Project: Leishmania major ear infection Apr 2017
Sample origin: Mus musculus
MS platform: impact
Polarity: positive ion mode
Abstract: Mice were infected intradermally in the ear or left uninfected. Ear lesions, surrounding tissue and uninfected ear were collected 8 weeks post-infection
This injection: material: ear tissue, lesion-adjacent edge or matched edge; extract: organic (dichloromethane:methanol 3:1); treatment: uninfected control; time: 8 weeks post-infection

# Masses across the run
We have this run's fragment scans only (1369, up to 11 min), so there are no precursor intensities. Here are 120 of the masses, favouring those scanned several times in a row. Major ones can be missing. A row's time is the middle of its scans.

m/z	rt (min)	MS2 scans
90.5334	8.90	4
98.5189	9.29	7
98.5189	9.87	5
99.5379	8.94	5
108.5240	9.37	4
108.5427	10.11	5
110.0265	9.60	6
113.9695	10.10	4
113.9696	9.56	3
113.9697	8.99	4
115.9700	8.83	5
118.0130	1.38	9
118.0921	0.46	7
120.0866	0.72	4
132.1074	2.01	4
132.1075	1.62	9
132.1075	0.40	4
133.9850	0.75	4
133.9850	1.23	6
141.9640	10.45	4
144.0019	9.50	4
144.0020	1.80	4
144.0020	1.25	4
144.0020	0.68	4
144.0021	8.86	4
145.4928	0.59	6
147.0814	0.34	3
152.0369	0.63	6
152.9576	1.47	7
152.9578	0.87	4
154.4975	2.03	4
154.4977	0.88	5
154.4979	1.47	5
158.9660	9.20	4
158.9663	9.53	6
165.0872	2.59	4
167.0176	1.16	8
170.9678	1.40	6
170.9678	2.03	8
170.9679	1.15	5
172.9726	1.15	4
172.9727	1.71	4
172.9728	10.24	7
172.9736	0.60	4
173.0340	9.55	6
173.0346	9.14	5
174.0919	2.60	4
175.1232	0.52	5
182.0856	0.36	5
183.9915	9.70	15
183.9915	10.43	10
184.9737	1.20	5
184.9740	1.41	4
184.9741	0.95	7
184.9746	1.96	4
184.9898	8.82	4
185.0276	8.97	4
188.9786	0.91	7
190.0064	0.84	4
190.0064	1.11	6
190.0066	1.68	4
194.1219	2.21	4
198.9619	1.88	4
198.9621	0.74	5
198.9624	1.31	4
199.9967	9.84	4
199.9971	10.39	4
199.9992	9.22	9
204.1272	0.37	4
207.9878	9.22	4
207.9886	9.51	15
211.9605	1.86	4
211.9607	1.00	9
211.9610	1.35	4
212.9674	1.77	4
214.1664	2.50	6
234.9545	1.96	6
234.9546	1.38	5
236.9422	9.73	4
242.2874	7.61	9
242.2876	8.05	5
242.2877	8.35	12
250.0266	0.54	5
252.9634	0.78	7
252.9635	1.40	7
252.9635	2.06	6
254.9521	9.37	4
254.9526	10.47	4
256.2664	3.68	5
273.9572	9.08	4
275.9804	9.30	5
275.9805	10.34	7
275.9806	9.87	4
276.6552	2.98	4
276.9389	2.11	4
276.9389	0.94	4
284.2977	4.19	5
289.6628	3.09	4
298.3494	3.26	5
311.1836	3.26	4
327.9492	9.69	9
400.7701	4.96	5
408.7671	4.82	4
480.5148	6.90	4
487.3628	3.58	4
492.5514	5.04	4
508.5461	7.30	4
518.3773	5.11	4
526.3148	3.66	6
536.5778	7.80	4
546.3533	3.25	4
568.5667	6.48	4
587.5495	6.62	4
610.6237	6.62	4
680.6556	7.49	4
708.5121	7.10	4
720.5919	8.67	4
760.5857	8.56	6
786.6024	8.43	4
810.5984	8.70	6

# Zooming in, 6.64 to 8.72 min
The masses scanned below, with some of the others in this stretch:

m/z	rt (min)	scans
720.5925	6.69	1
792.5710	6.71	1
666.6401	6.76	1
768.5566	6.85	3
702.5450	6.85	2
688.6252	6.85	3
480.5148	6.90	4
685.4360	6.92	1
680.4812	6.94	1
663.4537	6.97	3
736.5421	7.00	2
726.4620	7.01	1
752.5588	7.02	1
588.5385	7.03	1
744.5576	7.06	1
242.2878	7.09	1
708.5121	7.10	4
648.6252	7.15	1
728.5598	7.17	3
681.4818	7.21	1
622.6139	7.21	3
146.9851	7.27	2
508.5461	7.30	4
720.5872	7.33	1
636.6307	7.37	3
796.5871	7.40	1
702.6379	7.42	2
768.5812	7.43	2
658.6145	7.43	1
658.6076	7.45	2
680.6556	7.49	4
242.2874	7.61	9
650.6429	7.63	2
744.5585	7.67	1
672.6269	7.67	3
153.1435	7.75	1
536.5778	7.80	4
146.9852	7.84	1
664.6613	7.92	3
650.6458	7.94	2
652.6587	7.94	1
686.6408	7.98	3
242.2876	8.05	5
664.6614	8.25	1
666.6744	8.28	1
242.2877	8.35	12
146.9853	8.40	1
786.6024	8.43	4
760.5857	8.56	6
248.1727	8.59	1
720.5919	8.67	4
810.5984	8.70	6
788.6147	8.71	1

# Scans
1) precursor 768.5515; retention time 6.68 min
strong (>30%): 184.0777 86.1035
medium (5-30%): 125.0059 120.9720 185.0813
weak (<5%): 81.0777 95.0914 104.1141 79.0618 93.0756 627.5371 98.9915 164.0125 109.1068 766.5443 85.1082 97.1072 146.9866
Ion formula probably C43H79NO8P+.
Peak formulas, by exact mass: 184.0777 = C12H10NO+

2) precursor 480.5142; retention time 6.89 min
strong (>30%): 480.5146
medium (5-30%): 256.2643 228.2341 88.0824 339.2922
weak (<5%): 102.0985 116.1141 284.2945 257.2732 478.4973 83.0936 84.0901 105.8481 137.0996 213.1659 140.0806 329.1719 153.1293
Ion formula probably C32H66NO+.

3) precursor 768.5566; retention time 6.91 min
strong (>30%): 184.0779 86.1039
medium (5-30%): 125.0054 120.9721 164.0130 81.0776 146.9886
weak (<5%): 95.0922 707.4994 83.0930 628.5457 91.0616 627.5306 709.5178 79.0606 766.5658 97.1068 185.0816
Ion formula probably C43H79NO8P+.
Peak formulas, by exact mass: 184.0779 = C12H10NO+

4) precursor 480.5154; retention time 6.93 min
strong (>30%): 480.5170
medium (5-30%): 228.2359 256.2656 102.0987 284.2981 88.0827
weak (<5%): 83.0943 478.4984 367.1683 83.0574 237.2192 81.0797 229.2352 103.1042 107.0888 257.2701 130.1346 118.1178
Ion formula probably C32H66NO+. This scan alone may not settle the call.

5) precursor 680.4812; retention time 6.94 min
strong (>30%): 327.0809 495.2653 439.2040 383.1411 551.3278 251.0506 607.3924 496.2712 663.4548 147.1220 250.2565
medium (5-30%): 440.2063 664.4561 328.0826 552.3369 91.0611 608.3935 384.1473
[M+NH4]+ of C42H63O4P; probably Tris(2,4-di-tert-butylphenyl)phosphate, CC(C)(C)c1ccc(OP(=O)(Oc2ccc(C(C)(C)C)cc2C(C)(C)C)Oc2ccc(C(C)(C)C)cc2C(C)(C)C)c(C(C)(C)C)c1 or a near isomer. (p = 0.71).
Peak formulas, by exact mass: 664.4561 = C41H63NO4P+ loss of CH4; 663.4548 = C42H64O4P+ loss of NH3; 607.3924 = C38H56O4P+ loss of C4H11N; 551.3278 = C34H48O4P+; 495.2653 = C30H40O4P+; 439.2040 = C26H32O4P+; 383.1411 = C22H24O4P+
Possible structures for C42H63O4P [M+NH4]+ (probability): 0.33 Tris(2,4-di-tert-butylphenyl)phosphate, CC(C)(C)c1ccc(OP(=O)(Oc2ccc(C(C)(C)C)cc2C(C)(C)C)Oc2ccc(C(C)(C)C)cc2C(C)(C)C)c(C(C)(C)C)c1; 0.03 tris(3,4-ditert-butylphenyl) phosphate, CC(C)(C)c1ccc(OP(=O)(Oc2ccc(C(C)(C)C)c(C(C)(C)C)c2)Oc2ccc(C(C)(C)C)c(C(C)(C)C)c2)cc1C(C)(C)C; 0.64 something else

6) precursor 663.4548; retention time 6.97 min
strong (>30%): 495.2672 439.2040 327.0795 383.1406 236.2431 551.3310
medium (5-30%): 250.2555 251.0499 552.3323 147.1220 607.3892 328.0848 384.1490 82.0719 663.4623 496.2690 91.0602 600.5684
Appears at about the same time as scan 5, and together they fit one molecule, C42H63O4P, as [M+NH4]+ there and [M+H]+ here. Without that clue: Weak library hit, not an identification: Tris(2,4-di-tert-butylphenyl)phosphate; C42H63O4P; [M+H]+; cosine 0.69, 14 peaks.

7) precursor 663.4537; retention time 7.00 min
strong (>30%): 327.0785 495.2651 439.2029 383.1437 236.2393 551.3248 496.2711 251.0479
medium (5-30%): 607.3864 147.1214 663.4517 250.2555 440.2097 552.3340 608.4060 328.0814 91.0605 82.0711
Appears at about the same time as scan 5, and together they fit one molecule, C42H63O4P, as [M+NH4]+ there and [M+H]+ here. That would make the ion C42H64O4P+.
Peak formulas, by exact mass: 663.4517 = C42H64O4P+ (precursor); 495.2651 = C30H40O4P+; 439.2029 = C26H32O4P+; 383.1437 = C22H24O4P+; 327.0785 = C18H16O4P+; 251.0479 = C12H12O4P+
Possible structures for C42H63O4P [M+H]+ (probability): 0.31 Tris(2,4-di-tert-butylphenyl)phosphate, CC(C)(C)c1ccc(OP(=O)(Oc2ccc(C(C)(C)C)cc2C(C)(C)C)Oc2ccc(C(C)(C)C)cc2C(C)(C)C)c(C(C)(C)C)c1; 0.04 tris(2,5-ditert-butylphenyl) phosphate, CC(C)(C)c1ccc(C(C)(C)C)c(OP(=O)(Oc2cc(C(C)(C)C)ccc2C(C)(C)C)Oc2cc(C(C)(C)C)ccc2C(C)(C)C)c1; 0.03 tris[4-(2-methylheptan-2-yl)phenyl] phosphate, CCCCCC(C)(C)c1ccc(OP(=O)(Oc2ccc(C(C)(C)CCCCC)cc2)Oc2ccc(C(C)(C)CCCCC)cc2)cc1; 0.03 tris(2,6-ditert-butylphenyl) phosphate, CC(C)(C)c1cccc(C(C)(C)C)c1OP(=O)(Oc1c(C(C)(C)C)cccc1C(C)(C)C)Oc1c(C(C)(C)C)cccc1C(C)(C)C; 0.59 something else

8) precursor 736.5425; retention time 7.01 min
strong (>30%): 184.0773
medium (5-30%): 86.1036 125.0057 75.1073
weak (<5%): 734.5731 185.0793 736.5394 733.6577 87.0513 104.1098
Ion formula probably C39H79NO9P+. This scan alone may not settle the call. (p = 0.73).
Peak formulas, by exact mass: 184.0773 = C12H10NO+

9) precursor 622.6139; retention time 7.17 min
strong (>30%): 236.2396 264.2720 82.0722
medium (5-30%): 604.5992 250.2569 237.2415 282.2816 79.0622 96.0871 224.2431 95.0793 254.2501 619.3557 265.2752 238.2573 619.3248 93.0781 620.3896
Lipid: Cer 40:1;O2 (C40H79NO3, [M+H]+).
Peak formulas, by exact mass: 282.2816 = C18H36NO+; 264.2720 = C18H34N+; 254.2501 = C16H32NO+; 236.2396 = C16H30N+

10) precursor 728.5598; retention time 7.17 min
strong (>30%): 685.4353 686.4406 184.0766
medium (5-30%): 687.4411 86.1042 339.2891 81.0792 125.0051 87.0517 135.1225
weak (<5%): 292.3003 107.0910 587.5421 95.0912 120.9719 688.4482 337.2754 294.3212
Ion formula C41H79NO7P+; adduct and structure open. Much of the strong signal is not assigned to this ion.

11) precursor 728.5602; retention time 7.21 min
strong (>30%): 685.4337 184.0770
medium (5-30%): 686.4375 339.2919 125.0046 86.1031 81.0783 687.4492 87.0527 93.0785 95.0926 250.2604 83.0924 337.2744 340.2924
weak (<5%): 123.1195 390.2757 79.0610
Ion formula C41H79NO7P+; adduct and structure open. Much of the strong signal is not assigned to this ion.

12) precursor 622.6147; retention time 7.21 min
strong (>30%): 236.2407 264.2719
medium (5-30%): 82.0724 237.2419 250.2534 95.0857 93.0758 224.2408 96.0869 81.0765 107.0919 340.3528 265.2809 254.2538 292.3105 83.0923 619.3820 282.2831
Level 3: Cer 40:1;O2 | C40H79NO3 | [M+H]+. Only the total of carbons and double bonds is known.
Peak formulas, by exact mass: 264.2719 = C18H34N+; 250.2534 = C17H32N+; 95.0857 = C7H11+

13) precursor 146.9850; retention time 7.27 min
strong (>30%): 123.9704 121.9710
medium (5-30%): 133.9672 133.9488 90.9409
Reads as inorganic or metal-containing ion. This scan alone may not settle the call. (p = 0.63)

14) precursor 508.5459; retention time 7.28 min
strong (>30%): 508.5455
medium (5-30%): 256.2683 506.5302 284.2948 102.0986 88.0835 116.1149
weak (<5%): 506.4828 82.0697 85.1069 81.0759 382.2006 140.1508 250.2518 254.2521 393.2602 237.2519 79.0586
Ion formula probably C34H70NO+. This scan alone may not settle the call.

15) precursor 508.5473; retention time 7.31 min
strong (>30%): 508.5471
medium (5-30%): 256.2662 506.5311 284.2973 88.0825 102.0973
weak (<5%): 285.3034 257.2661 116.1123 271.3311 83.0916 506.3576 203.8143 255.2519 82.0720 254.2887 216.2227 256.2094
Ion formula probably C34H70NO+. This scan alone may not settle the call.

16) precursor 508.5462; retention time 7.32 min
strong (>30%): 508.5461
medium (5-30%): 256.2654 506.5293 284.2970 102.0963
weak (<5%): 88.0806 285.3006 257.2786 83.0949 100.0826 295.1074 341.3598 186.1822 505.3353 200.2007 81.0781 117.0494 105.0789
C34H70NO+; most likely C34H69NO as [M+H]+. No structure assigned.

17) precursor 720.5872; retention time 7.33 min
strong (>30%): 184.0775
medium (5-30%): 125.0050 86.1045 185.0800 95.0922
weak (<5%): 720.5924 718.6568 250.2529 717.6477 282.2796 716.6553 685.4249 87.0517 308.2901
Probably PC O-32:0, C40H82NO7P, as [M+H]+. (p = 0.75).
Peak formulas, by exact mass: 720.5924 = C40H83NO7P+ (precursor); 184.0775 = C12H10NO+

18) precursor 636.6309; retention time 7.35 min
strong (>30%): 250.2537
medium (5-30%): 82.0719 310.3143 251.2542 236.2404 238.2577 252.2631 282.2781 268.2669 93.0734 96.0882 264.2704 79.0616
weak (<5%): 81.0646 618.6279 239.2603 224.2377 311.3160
C41H82NO3+; most likely C41H81NO3 as [M+H]+. No structure assigned. (p = 0.86).
Peak formulas, by exact mass: 310.3143 = C20H40NO+; 282.2781 = C18H36NO+; 268.2669 = C17H34NO+; 264.2704 = C18H34N+; 250.2537 = C17H32N+; 236.2404 = C16H30N+; 224.2377 = C15H30N+

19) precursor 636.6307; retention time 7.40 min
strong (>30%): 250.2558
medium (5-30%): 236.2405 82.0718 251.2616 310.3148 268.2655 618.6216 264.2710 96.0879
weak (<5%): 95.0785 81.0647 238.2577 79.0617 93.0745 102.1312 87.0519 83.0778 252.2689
C41H82NO3+; most likely C41H81NO3 as [M+H]+. No structure assigned. (p = 0.87).
Peak formulas, by exact mass: 618.6216 = C41H80NO2+ loss of H2O; 268.2655 = C17H34NO+; 264.2710 = C18H34N+; 250.2558 = C17H32N+; 236.2405 = C16H30N+

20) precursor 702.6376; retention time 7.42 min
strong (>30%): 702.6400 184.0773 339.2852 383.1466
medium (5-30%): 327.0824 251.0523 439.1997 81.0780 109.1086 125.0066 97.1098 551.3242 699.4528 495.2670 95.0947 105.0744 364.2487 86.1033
Ion formula C43H85NNaO4+; adduct and structure open. Another ion of the same compound would help confirm this.

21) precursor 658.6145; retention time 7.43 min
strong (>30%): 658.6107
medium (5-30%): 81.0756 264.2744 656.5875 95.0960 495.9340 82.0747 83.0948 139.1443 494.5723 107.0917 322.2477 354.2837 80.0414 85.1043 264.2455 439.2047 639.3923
Comes out with scan 18, and the two masses fit one molecule, C41H81NO3, as [M+H]+ there and [M+Na]+ here. From this scan alone: Ion formula probably C43H80NO3+. This scan alone may not settle the call.

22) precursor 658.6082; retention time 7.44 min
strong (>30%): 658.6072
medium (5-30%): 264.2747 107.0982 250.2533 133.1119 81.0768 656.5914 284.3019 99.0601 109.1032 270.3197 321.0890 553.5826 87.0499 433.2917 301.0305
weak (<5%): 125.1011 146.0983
Unassigned.

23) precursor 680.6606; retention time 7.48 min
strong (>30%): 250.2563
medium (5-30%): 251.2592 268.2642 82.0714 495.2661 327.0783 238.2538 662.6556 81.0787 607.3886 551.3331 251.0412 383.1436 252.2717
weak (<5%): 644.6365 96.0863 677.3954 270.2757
C43H86NO4+; most likely C43H85NO4 as [M+H]+. No structure assigned. (p = 0.93). Likely class: Sphingolipids.
Peak formulas, by exact mass: 644.6365 = C43H82NO2+ loss of 2 H2O; 268.2642 = C17H34NO+; 252.2717 = C17H34N+; 250.2563 = C17H32N+; 238.2538 = C16H32N+

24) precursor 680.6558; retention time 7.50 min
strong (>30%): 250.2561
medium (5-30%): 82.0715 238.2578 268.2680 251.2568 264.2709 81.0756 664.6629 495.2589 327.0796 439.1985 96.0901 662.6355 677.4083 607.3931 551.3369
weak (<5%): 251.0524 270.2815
C43H86NO4+; most likely C43H85NO4 as [M+H]+. No structure assigned. (p = 0.91). Likely class: Sphingolipids.
Peak formulas, by exact mass: 270.2815 = C17H36NO+; 264.2709 = C18H34N+; 250.2561 = C17H32N+

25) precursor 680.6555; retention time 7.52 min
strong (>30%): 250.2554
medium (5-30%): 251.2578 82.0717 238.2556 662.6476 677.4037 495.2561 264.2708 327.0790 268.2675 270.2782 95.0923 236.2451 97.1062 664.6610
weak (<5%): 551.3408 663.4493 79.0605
C43H86NO4+; most likely C43H85NO4 as [M+H]+. No structure assigned. (p = 0.92).
Peak formulas, by exact mass: 662.6476 = C43H84NO3+ loss of H2O; 270.2782 = C17H36NO+; 264.2708 = C18H34N+; 250.2554 = C17H32N+; 238.2556 = C16H32N+

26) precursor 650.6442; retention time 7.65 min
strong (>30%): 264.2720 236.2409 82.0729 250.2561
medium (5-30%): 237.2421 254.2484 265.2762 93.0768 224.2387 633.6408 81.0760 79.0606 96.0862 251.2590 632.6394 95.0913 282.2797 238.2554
Fragments are those of a ceramide. Mass fits Cer 42:1;O2, C42H83NO3, as [M+H]+.
Peak formulas, by exact mass: 632.6394 = C42H82NO2+ loss of H2O; 282.2797 = C18H36NO+; 264.2720 = C18H34N+; 254.2484 = C16H32NO+; 250.2561 = C17H32N+; 238.2554 = C16H32N+; 224.2387 = C15H30N+

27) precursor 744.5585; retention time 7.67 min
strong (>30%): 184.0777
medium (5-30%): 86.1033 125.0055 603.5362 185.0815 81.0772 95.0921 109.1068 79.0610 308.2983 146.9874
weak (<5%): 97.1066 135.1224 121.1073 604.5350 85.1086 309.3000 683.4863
Ion formula probably C41H79NO8P+. (p = 0.76). Likely class: Glycerophospholipids.
Peak formulas, by exact mass: 604.5350 = C38H70NO4+; 603.5362 = C39H71O4+; 308.2983 = C20H38NO+; 184.0777 = C12H10NO+

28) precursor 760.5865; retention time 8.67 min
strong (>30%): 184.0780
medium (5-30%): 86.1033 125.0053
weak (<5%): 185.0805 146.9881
C42H83NO8P+; most likely C42H82NO8P as [M+H]+. No structure assigned. (p = 0.94). Likely class: Glycerophospholipids.
Peak formulas, by exact mass: 184.0780 = C12H10NO+

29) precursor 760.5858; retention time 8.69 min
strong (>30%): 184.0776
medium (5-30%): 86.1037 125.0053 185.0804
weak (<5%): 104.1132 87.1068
C42H83NO8P+; most likely C42H82NO8P as [M+H]+. No structure assigned. (p = 0.94). Likely class: Glycerophospholipids.
Peak formulas, by exact mass: 184.0776 = C12H10NO+

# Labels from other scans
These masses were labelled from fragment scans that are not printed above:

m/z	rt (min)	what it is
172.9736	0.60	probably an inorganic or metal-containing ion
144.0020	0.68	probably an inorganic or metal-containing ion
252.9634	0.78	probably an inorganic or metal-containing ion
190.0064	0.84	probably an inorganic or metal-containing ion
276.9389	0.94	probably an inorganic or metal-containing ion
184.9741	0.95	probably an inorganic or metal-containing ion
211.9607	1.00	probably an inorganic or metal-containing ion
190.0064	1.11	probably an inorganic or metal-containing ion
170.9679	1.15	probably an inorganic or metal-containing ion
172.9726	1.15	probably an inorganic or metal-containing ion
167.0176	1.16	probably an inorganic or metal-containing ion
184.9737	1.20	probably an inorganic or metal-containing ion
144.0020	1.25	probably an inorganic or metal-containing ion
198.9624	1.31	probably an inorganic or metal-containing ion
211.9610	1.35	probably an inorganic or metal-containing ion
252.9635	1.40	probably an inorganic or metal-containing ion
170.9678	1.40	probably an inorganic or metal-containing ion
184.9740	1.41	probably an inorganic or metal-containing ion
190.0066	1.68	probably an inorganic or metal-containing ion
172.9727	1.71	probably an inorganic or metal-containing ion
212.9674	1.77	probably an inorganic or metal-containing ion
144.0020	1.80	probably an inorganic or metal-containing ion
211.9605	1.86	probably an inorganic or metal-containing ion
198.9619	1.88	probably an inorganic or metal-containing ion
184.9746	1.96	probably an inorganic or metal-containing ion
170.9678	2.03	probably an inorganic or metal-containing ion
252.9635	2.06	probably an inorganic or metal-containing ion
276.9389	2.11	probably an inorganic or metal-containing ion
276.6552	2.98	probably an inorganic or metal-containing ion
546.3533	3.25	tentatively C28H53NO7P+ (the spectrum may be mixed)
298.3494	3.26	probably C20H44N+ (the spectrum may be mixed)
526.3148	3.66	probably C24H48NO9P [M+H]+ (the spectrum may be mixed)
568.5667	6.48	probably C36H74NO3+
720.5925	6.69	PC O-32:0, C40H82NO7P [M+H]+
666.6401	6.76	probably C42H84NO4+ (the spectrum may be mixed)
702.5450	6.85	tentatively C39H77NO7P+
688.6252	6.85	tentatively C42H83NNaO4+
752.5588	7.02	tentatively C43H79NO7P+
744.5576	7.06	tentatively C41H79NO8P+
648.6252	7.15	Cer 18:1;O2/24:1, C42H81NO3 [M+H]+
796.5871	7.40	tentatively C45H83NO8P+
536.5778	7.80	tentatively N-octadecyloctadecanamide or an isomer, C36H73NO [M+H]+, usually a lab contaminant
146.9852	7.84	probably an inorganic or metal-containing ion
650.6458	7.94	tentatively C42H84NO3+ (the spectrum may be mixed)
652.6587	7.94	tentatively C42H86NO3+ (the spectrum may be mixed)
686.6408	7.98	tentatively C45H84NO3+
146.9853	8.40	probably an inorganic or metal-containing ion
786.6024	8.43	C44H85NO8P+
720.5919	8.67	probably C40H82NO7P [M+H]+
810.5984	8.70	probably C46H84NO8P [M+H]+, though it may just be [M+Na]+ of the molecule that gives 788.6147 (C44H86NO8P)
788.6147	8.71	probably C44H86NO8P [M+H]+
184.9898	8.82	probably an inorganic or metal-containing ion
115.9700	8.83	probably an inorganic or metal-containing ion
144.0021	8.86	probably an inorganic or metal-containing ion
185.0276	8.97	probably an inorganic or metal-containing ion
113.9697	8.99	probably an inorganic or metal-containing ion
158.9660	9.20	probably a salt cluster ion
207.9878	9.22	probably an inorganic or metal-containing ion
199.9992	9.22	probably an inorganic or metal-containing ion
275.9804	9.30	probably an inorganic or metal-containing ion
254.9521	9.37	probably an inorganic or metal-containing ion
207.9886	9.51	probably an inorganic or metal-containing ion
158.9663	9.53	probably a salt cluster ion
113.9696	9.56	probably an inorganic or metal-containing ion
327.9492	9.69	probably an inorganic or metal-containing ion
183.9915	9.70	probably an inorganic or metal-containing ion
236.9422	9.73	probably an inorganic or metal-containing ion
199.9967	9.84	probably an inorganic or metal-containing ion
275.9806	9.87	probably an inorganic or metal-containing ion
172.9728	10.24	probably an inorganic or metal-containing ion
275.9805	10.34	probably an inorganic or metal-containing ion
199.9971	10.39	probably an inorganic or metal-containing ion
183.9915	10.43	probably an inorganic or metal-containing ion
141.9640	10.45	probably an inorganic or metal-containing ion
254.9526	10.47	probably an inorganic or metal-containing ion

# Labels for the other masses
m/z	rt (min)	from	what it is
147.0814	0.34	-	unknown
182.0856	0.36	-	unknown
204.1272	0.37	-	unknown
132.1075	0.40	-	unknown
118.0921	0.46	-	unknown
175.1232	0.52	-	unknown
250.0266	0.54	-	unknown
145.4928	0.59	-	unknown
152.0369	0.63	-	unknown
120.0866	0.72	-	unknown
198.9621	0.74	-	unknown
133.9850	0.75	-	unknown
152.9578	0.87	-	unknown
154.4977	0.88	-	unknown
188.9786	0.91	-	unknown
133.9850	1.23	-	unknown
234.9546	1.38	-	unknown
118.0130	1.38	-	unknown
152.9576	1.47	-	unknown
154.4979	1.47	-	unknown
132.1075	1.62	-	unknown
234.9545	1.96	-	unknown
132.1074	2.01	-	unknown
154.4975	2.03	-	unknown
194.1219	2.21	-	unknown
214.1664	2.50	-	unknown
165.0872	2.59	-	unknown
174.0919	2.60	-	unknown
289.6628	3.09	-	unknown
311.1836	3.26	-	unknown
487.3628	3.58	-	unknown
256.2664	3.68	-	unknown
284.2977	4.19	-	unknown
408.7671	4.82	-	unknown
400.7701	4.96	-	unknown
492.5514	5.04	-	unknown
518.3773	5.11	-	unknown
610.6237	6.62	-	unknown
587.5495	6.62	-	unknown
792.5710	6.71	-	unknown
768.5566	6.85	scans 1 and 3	tentatively C43H79NO8P+
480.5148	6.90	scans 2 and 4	tentatively C32H66NO+
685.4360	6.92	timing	probably [M+Na]+ of the molecule that gives 680.4812 (likely Tris(2,4-di-tert-butylphenyl)phosphate or an isomer), usually a lab contaminant
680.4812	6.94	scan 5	likely Tris(2,4-di-tert-butylphenyl)phosphate or an isomer, C42H63O4P [M+NH4]+, usually a lab contaminant
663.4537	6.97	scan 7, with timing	probably [M+H]+ of the molecule that gives 680.4812 (likely Tris(2,4-di-tert-butylphenyl)phosphate or an isomer), usually a lab contaminant
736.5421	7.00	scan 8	tentatively C39H79NO9P+
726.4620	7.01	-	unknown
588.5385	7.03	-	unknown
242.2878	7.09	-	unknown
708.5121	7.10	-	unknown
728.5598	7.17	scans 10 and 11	probably C41H79NO7P+ (the spectrum may be mixed)
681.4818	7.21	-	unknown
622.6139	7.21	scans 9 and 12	Cer 40:1;O2, C40H79NO3 [M+H]+
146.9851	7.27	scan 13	probably an inorganic or metal-containing ion
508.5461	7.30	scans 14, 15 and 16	probably C34H69NO [M+H]+
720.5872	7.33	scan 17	likely PC O-32:0, C40H82NO7P [M+H]+
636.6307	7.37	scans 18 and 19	probably C41H81NO3 [M+H]+
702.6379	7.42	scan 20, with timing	probably [M+Na]+ of the molecule that gives 680.6556 (C43H85NO4)
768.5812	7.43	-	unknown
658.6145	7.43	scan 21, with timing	tentatively C43H80NO3+, though it may just be [M+Na]+ of the molecule that gives 636.6307 (C41H81NO3)
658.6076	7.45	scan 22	unknown
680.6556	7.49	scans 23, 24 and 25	probably C43H85NO4 [M+H]+
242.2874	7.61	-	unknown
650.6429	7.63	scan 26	Cer 42:1;O2, C42H83NO3 [M+H]+
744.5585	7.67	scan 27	tentatively C41H79NO8P+
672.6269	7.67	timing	probably [M+Na]+ of the molecule that gives 650.6429 (Cer 42:1;O2)
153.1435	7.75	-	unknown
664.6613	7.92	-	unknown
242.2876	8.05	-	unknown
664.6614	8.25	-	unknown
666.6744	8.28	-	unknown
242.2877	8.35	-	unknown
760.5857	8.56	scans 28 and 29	probably C42H82NO8P [M+H]+
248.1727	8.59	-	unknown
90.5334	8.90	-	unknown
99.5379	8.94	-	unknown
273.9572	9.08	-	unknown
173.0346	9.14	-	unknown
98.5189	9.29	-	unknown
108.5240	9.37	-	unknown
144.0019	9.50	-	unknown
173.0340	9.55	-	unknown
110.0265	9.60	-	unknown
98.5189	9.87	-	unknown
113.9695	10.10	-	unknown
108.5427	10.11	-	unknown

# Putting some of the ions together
- At 6.94 min, 3 masses probably come from one molecule, likely Tris(2,4-di-tert-butylphenyl)phosphate or an isomer (C42H63O4P), usually a lab contaminant: 680.4812 [M+NH4]+, 663.4537 [M+H]+ and 685.4360 [M+Na]+.
- At 7.49 min, 2 masses probably come from one molecule, C43H85NO4: 680.6556 [M+H]+ and 702.6379 [M+Na]+.
- At 7.63 min, 2 masses probably come from one molecule, Cer 42:1;O2 (C42H83NO3): 650.6429 [M+H]+ and 672.6269 [M+Na]+.